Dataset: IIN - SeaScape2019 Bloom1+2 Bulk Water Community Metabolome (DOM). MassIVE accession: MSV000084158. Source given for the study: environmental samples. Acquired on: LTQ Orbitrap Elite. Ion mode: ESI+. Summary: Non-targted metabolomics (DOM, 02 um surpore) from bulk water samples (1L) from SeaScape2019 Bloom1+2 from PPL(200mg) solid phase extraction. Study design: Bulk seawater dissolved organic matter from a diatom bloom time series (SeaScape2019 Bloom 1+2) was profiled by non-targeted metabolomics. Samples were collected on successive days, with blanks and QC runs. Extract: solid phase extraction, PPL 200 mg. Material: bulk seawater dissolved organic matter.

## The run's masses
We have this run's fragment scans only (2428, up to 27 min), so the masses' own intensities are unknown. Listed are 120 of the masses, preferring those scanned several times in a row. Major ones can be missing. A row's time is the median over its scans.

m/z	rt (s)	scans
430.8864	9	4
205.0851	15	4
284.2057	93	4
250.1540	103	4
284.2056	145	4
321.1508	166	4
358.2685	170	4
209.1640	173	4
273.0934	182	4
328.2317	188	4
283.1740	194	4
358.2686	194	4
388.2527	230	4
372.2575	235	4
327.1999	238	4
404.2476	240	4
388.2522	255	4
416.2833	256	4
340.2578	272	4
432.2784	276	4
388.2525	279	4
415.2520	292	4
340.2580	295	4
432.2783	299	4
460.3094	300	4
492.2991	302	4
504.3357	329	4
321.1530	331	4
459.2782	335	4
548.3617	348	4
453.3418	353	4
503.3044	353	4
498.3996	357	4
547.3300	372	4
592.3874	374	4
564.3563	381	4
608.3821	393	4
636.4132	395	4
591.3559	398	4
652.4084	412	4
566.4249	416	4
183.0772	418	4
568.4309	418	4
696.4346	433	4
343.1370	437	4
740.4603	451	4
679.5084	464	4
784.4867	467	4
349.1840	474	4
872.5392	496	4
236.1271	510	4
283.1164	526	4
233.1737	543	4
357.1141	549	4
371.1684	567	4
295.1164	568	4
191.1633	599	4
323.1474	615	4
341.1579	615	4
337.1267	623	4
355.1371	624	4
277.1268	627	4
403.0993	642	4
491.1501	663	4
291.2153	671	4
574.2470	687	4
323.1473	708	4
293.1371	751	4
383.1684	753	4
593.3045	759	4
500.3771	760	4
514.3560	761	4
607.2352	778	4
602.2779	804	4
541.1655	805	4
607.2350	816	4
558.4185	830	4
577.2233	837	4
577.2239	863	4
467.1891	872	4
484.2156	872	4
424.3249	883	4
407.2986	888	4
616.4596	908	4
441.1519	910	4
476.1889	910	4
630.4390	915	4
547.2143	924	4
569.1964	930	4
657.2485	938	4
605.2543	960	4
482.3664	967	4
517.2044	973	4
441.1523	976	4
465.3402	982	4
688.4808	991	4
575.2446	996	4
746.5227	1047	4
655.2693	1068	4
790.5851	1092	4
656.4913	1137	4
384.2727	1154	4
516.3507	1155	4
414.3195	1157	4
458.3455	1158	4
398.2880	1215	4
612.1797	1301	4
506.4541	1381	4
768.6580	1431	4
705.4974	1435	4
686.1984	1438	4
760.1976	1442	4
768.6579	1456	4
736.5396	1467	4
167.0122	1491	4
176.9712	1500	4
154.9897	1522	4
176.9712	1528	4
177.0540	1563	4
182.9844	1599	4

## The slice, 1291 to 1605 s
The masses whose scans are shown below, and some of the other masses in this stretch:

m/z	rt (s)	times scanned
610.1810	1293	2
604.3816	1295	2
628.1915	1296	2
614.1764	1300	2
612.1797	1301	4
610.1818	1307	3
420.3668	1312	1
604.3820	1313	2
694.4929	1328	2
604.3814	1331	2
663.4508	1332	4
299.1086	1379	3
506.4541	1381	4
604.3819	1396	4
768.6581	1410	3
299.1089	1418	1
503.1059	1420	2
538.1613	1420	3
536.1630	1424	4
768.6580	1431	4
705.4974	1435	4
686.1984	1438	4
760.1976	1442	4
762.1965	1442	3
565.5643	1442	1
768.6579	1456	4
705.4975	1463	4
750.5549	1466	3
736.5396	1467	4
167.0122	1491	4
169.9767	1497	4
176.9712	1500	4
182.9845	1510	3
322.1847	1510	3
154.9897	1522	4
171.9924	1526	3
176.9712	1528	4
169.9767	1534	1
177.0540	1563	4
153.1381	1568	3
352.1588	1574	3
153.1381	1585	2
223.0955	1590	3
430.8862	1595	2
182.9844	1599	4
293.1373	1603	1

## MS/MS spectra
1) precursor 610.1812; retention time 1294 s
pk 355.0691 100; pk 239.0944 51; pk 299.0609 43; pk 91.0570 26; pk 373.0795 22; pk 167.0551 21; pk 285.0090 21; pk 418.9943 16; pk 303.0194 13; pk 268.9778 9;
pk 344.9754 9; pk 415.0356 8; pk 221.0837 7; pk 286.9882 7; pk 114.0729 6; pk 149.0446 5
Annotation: Likely siloxane background ion.

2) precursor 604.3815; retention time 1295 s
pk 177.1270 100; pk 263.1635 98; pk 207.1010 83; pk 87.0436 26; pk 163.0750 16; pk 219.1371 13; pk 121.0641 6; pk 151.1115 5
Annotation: Likely Cc1cc(CCC(=O)OCCOCCOCCOC(=O)CCc2cc(C)c(O)c(C(C)(C)C)c2)cc(C(C)(C)C)c1O (C34H50O8, [M+NH4]+). Class: Benzene and substituted derivatives.
Possible structures for C34H50O8 [M+NH4]+ (probability): Cc1cc(CCC(=O)OCCOCCOCCOC(=O)CCc2cc(C)c(O)c(C(C)(C)C)c2)cc(C(C)(C)C)c1O (0.84); not listed (0.16)
Peak formulas, by exact mass: 263.1635 = C16H23O3+ (*CCOC(=O)CCc1cc(C)c(O)c(C(C)(C)C)c1); 219.1371 = C14H19O2+ (*C(=O)CCc1cc(C)c(O)c(C(C)(C)C)c1); 207.1010 = C12H15O3+; 177.1270 = C12H17O+ (*Cc1cc(C)c(O)c(C(C)(C)C)c1); 163.0750 = C10H11O2+; 151.1115 = C10H15O+; 121.0641 = C8H9O+; 87.0436 = C4H7O2+

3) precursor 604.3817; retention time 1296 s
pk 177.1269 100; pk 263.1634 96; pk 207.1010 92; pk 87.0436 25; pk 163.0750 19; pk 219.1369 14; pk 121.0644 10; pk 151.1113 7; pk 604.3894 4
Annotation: Likely Cc1cc(CCC(=O)OCCOCCOCCOC(=O)CCc2cc(C)c(O)c(C(C)(C)C)c2)cc(C(C)(C)C)c1O (C34H50O8, [M+NH4]+). Class: Benzene and substituted derivatives.
Possible structures for C34H50O8 [M+NH4]+ (probability): Cc1cc(CCC(=O)OCCOCCOCCOC(=O)CCc2cc(C)c(O)c(C(C)(C)C)c2)cc(C(C)(C)C)c1O (0.84); not listed (0.16)
Peak formulas, by exact mass: 604.3894 = C34H54NO8+ precursor; 263.1634 = C16H23O3+ (*CCOC(=O)CCc1cc(C)c(O)c(C(C)(C)C)c1); 219.1369 = C14H19O2+ (*C(=O)CCc1cc(C)c(O)c(C(C)(C)C)c1); 207.1010 = C12H15O3+; 177.1269 = C12H17O+ (*Cc1cc(C)c(O)c(C(C)(C)C)c1); 163.0750 = C10H11O2+; 151.1113 = C10H15O+; 121.0644 = C8H9O+; 87.0436 = C4H7O2+

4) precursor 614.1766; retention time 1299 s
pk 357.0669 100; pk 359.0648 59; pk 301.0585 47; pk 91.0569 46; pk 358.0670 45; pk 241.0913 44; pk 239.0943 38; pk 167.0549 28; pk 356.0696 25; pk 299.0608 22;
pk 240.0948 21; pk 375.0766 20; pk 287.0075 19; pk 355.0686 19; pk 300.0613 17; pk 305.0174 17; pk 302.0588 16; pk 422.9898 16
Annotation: No formula scored well. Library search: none.

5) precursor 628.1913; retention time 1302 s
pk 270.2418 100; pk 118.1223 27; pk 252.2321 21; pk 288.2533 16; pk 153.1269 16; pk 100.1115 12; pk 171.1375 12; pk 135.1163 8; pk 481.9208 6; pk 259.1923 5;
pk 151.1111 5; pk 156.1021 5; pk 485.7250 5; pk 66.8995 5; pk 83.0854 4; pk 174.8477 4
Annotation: Likely siloxane background ion. This scan alone may not settle the call.

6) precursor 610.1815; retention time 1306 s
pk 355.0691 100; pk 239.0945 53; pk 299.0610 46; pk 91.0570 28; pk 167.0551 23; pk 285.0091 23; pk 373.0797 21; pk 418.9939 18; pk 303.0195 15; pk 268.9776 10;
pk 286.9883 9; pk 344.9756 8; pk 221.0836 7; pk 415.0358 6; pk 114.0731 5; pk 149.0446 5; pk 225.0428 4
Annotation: Likely siloxane background ion.

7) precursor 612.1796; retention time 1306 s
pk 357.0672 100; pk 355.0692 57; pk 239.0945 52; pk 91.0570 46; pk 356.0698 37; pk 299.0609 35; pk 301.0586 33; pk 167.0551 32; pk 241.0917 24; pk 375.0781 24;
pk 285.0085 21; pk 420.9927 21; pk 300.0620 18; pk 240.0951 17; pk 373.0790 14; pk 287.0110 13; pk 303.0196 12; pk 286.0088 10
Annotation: No formula scored well. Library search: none.

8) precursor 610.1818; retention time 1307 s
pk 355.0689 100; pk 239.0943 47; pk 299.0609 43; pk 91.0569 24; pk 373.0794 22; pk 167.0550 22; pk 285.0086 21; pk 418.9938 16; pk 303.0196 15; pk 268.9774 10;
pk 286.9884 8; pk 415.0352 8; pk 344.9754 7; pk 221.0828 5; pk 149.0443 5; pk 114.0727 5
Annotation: Likely siloxane background ion.

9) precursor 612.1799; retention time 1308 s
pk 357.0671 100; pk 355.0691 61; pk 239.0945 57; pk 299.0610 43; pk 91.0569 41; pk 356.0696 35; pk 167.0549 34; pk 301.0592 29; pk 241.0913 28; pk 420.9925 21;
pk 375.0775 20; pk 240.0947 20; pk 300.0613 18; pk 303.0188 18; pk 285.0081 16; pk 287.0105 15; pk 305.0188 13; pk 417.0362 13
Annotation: No formula scored well. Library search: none.

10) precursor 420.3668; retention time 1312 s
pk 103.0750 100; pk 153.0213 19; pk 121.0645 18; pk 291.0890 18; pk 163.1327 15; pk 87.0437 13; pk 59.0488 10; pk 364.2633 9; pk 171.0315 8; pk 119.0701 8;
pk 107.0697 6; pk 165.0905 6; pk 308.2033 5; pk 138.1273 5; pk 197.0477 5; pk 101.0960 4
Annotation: Ion formula probably C23H50NO5+.
Possible structures for C23H46O5 [M+NH4]+ (probability): 2-[2-(2-methoxyethoxy)ethoxy]ethyl hexadecanoate, CCCCCCCCCCCCCCCC(=O)OCCOCCOCCOC (0.14); tetradecyl 4-[2-(2-methoxyethoxy)ethoxy]butanoate, CCCCCCCCCCCCCCOC(=O)CCCOCCOCCOC (0.07); not listed (0.79)
Peak formulas, by exact mass: 165.0905 = C10H13O2+; 163.1327 = C8H19O3+; 121.0645 = C8H9O+; 119.0701 = C5H11O3+; 107.0697 = C4H11O3+; 103.0750 = C5H11O2+; 101.0960 = C6H13O+; 87.0437 = C4H7O2+; 59.0488 = C3H7O+

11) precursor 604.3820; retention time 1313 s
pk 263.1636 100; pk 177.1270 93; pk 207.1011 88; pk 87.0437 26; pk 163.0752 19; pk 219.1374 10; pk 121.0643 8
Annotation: Likely Cc1cc(CCC(=O)OCCOCCOCCOC(=O)CCc2cc(C)c(O)c(C(C)(C)C)c2)cc(C(C)(C)C)c1O (C34H50O8, [M+NH4]+). Class: Benzene and substituted derivatives.
Possible structures for C34H50O8 [M+NH4]+ (probability): Cc1cc(CCC(=O)OCCOCCOCCOC(=O)CCc2cc(C)c(O)c(C(C)(C)C)c2)cc(C(C)(C)C)c1O (0.84); not listed (0.16)
Peak formulas, by exact mass: 263.1636 = C16H23O3+ (*CCOC(=O)CCc1cc(C)c(O)c(C(C)(C)C)c1); 219.1374 = C14H19O2+ (*C(=O)CCc1cc(C)c(O)c(C(C)(C)C)c1); 207.1011 = C12H15O3+; 177.1270 = C12H17O+ (*Cc1cc(C)c(O)c(C(C)(C)C)c1); 163.0752 = C10H11O2+; 121.0643 = C8H9O+; 87.0437 = C4H7O2+

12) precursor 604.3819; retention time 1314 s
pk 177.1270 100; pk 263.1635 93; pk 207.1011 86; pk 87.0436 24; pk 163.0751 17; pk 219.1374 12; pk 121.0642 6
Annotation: Likely Cc1cc(CCC(=O)OCCOCCOCCOC(=O)CCc2cc(C)c(O)c(C(C)(C)C)c2)cc(C(C)(C)C)c1O (C34H50O8, [M+NH4]+). Class: Benzene and substituted derivatives.
Possible structures for C34H50O8 [M+NH4]+ (probability): Cc1cc(CCC(=O)OCCOCCOCCOC(=O)CCc2cc(C)c(O)c(C(C)(C)C)c2)cc(C(C)(C)C)c1O (0.84); not listed (0.16)
Peak formulas, by exact mass: 263.1635 = C16H23O3+ (*CCOC(=O)CCc1cc(C)c(O)c(C(C)(C)C)c1); 219.1374 = C14H19O2+ (*C(=O)CCc1cc(C)c(O)c(C(C)(C)C)c1); 207.1011 = C12H15O3+; 177.1270 = C12H17O+ (*Cc1cc(C)c(O)c(C(C)(C)C)c1); 163.0751 = C10H11O2+; 121.0642 = C8H9O+; 87.0436 = C4H7O2+

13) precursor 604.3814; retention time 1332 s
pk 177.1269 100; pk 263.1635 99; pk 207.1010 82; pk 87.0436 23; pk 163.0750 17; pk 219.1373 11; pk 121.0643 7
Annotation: Likely Cc1cc(CCC(=O)OCCOCCOCCOC(=O)CCc2cc(C)c(O)c(C(C)(C)C)c2)cc(C(C)(C)C)c1O (C34H50O8, [M+NH4]+). Class: Benzene and substituted derivatives.
Possible structures for C34H50O8 [M+NH4]+ (probability): Cc1cc(CCC(=O)OCCOCCOCCOC(=O)CCc2cc(C)c(O)c(C(C)(C)C)c2)cc(C(C)(C)C)c1O (0.85); not listed (0.15)
Peak formulas, by exact mass: 263.1635 = C16H23O3+ (*CCOC(=O)CCc1cc(C)c(O)c(C(C)(C)C)c1); 219.1373 = C14H19O2+ (*C(=O)CCc1cc(C)c(O)c(C(C)(C)C)c1); 207.1010 = C12H15O3+; 177.1269 = C12H17O+ (*Cc1cc(C)c(O)c(C(C)(C)C)c1); 163.0750 = C10H11O2+; 121.0643 = C8H9O+; 87.0436 = C4H7O2+

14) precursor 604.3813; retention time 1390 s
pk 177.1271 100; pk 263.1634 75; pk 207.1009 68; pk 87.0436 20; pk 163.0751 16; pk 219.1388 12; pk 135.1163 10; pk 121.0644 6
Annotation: Likely Cc1cc(CCC(=O)OCCOCCOCCOC(=O)CCc2cc(C)c(O)c(C(C)(C)C)c2)cc(C(C)(C)C)c1O (C34H50O8, [M+NH4]+). Class: Benzene and substituted derivatives.
Possible structures for C34H50O8 [M+NH4]+ (probability): Cc1cc(CCC(=O)OCCOCCOCCOC(=O)CCc2cc(C)c(O)c(C(C)(C)C)c2)cc(C(C)(C)C)c1O (0.83); not listed (0.17)
Peak formulas, by exact mass: 263.1634 = C16H23O3+ (*CCOC(=O)CCc1cc(C)c(O)c(C(C)(C)C)c1); 207.1009 = C12H15O3+; 177.1271 = C12H17O+ (*Cc1cc(C)c(O)c(C(C)(C)C)c1); 163.0751 = C10H11O2+; 135.1163 = C10H15+; 121.0644 = C8H9O+; 87.0436 = C4H7O2+

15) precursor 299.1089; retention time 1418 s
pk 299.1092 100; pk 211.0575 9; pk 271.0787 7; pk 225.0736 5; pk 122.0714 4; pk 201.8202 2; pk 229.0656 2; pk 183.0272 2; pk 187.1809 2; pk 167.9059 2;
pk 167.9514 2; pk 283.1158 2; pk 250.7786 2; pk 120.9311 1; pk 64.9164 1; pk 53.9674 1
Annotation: Likely Triethyl citrate, CCOC(=O)CC(O)(CC(=O)OCC)C(=O)OCC (C12H20O7, [M+Na]+). Class: Carboxylic acids and derivatives.
Possible structures for C12H20O7 [M+Na]+ (probability): Triethyl citrate, CCOC(=O)CC(O)(CC(=O)OCC)C(=O)OCC (0.84); not listed (0.16)
Peak formulas, by exact mass: 299.1092 = C12H20NaO7+ precursor; 271.0787 = C10H16NaO7+; 225.0736 = C9H14NaO5+; 211.0575 = C8H12NaO5+; 122.0714 = C8H10O+•

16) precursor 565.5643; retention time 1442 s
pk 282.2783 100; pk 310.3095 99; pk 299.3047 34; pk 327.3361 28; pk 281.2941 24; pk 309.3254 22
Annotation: Likely N-[2-(hexadecanoylamino)ethyl]octadecanamide, CCCCCCCCCCCCCCCCCC(=O)NCCNC(=O)CCCCCCCCCCCCCCC or a close isomer (C36H72N2O2, [M+H]+). Class: Fatty Acyls.
Peak formulas, by exact mass: 327.3361 = C20H43N2O+; 310.3095 = C20H40NO+; 309.3254 = C20H41N2+; 299.3047 = C18H39N2O+; 282.2783 = C18H36NO+; 281.2941 = C18H37N2+

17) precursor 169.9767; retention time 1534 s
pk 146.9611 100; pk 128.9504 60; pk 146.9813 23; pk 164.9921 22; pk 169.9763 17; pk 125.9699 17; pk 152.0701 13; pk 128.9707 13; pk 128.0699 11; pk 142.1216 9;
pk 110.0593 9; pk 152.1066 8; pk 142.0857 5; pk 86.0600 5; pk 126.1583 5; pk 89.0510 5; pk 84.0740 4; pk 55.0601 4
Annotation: Likely inorganic or metal-containing ion.

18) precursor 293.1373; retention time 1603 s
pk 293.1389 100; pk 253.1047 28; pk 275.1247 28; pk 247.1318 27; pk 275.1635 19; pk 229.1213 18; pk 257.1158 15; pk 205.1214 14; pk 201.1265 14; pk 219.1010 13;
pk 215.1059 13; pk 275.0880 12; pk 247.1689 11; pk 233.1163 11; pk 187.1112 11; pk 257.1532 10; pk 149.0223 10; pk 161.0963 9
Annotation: Ion formula C16H21O5+; adduct and structure open.
Peak formulas, by exact mass: 293.1389 = C16H21O5+ precursor; 257.1158 = C16H17O3+; 247.1318 = C15H19O3+; 233.1163 = C14H17O3+; 229.1213 = C15H17O2+; 219.1010 = C13H15O3+; 215.1059 = C14H15O2+; 205.1214 = C13H17O2+; 201.1265 = C14H17O+; 187.1112 = C13H15O+; 161.0963 = C11H13O+; 149.0223 = C8H5O3+

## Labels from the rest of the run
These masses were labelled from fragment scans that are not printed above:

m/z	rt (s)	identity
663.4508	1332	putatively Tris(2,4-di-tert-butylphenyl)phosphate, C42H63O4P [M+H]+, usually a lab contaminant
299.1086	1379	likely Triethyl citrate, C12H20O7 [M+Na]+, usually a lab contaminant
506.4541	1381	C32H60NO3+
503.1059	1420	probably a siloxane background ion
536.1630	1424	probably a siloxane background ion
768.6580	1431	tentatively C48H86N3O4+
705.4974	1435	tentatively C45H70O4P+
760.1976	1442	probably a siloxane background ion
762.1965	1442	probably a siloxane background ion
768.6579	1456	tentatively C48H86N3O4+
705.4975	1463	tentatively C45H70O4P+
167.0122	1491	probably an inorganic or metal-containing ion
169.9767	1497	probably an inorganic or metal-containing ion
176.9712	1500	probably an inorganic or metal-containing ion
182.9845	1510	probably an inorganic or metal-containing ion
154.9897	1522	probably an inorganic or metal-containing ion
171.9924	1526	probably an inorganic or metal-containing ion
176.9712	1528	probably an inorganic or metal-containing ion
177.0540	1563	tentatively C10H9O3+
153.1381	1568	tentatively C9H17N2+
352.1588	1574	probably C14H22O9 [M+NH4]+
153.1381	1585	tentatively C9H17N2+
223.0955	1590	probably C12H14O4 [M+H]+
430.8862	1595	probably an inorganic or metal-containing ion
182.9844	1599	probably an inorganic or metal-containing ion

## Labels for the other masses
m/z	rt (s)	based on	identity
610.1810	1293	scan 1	probably a siloxane background ion
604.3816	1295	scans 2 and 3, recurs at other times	likely Cc1cc(CCC(=O)OCCOCCOCCOC(=O)CCc2cc(C)c(O)c(C(C)(C)C)c2)cc(C(C)(C)C)c1O, C34H50O8 [M+NH4]+, usually a lab contaminant (perhaps background, or a peak's tail)
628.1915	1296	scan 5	probably a siloxane background ion
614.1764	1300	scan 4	no label
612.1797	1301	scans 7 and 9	no label
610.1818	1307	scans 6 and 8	probably a siloxane background ion
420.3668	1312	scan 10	tentatively C23H50NO5+
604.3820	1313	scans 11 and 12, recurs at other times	likely Cc1cc(CCC(=O)OCCOCCOCCOC(=O)CCc2cc(C)c(O)c(C(C)(C)C)c2)cc(C(C)(C)C)c1O, C34H50O8 [M+NH4]+, usually a lab contaminant (perhaps background, or a peak's tail)
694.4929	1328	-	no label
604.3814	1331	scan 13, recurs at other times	likely Cc1cc(CCC(=O)OCCOCCOCCOC(=O)CCc2cc(C)c(O)c(C(C)(C)C)c2)cc(C(C)(C)C)c1O, C34H50O8 [M+NH4]+, usually a lab contaminant (perhaps background, or a peak's tail)
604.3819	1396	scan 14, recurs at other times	likely Cc1cc(CCC(=O)OCCOCCOCCOC(=O)CCc2cc(C)c(O)c(C(C)(C)C)c2)cc(C(C)(C)C)c1O, C34H50O8 [M+NH4]+, usually a lab contaminant (perhaps background, or a peak's tail)
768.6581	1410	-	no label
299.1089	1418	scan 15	likely Triethyl citrate, C12H20O7 [M+Na]+, usually a lab contaminant
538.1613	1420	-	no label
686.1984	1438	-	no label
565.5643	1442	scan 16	likely N-[2-(hexadecanoylamino)ethyl]octadecanamide or an isomer, C36H72N2O2 [M+H]+, usually a lab contaminant
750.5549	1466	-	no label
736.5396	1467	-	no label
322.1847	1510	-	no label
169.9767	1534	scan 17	probably an inorganic or metal-containing ion
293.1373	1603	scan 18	C16H21O5+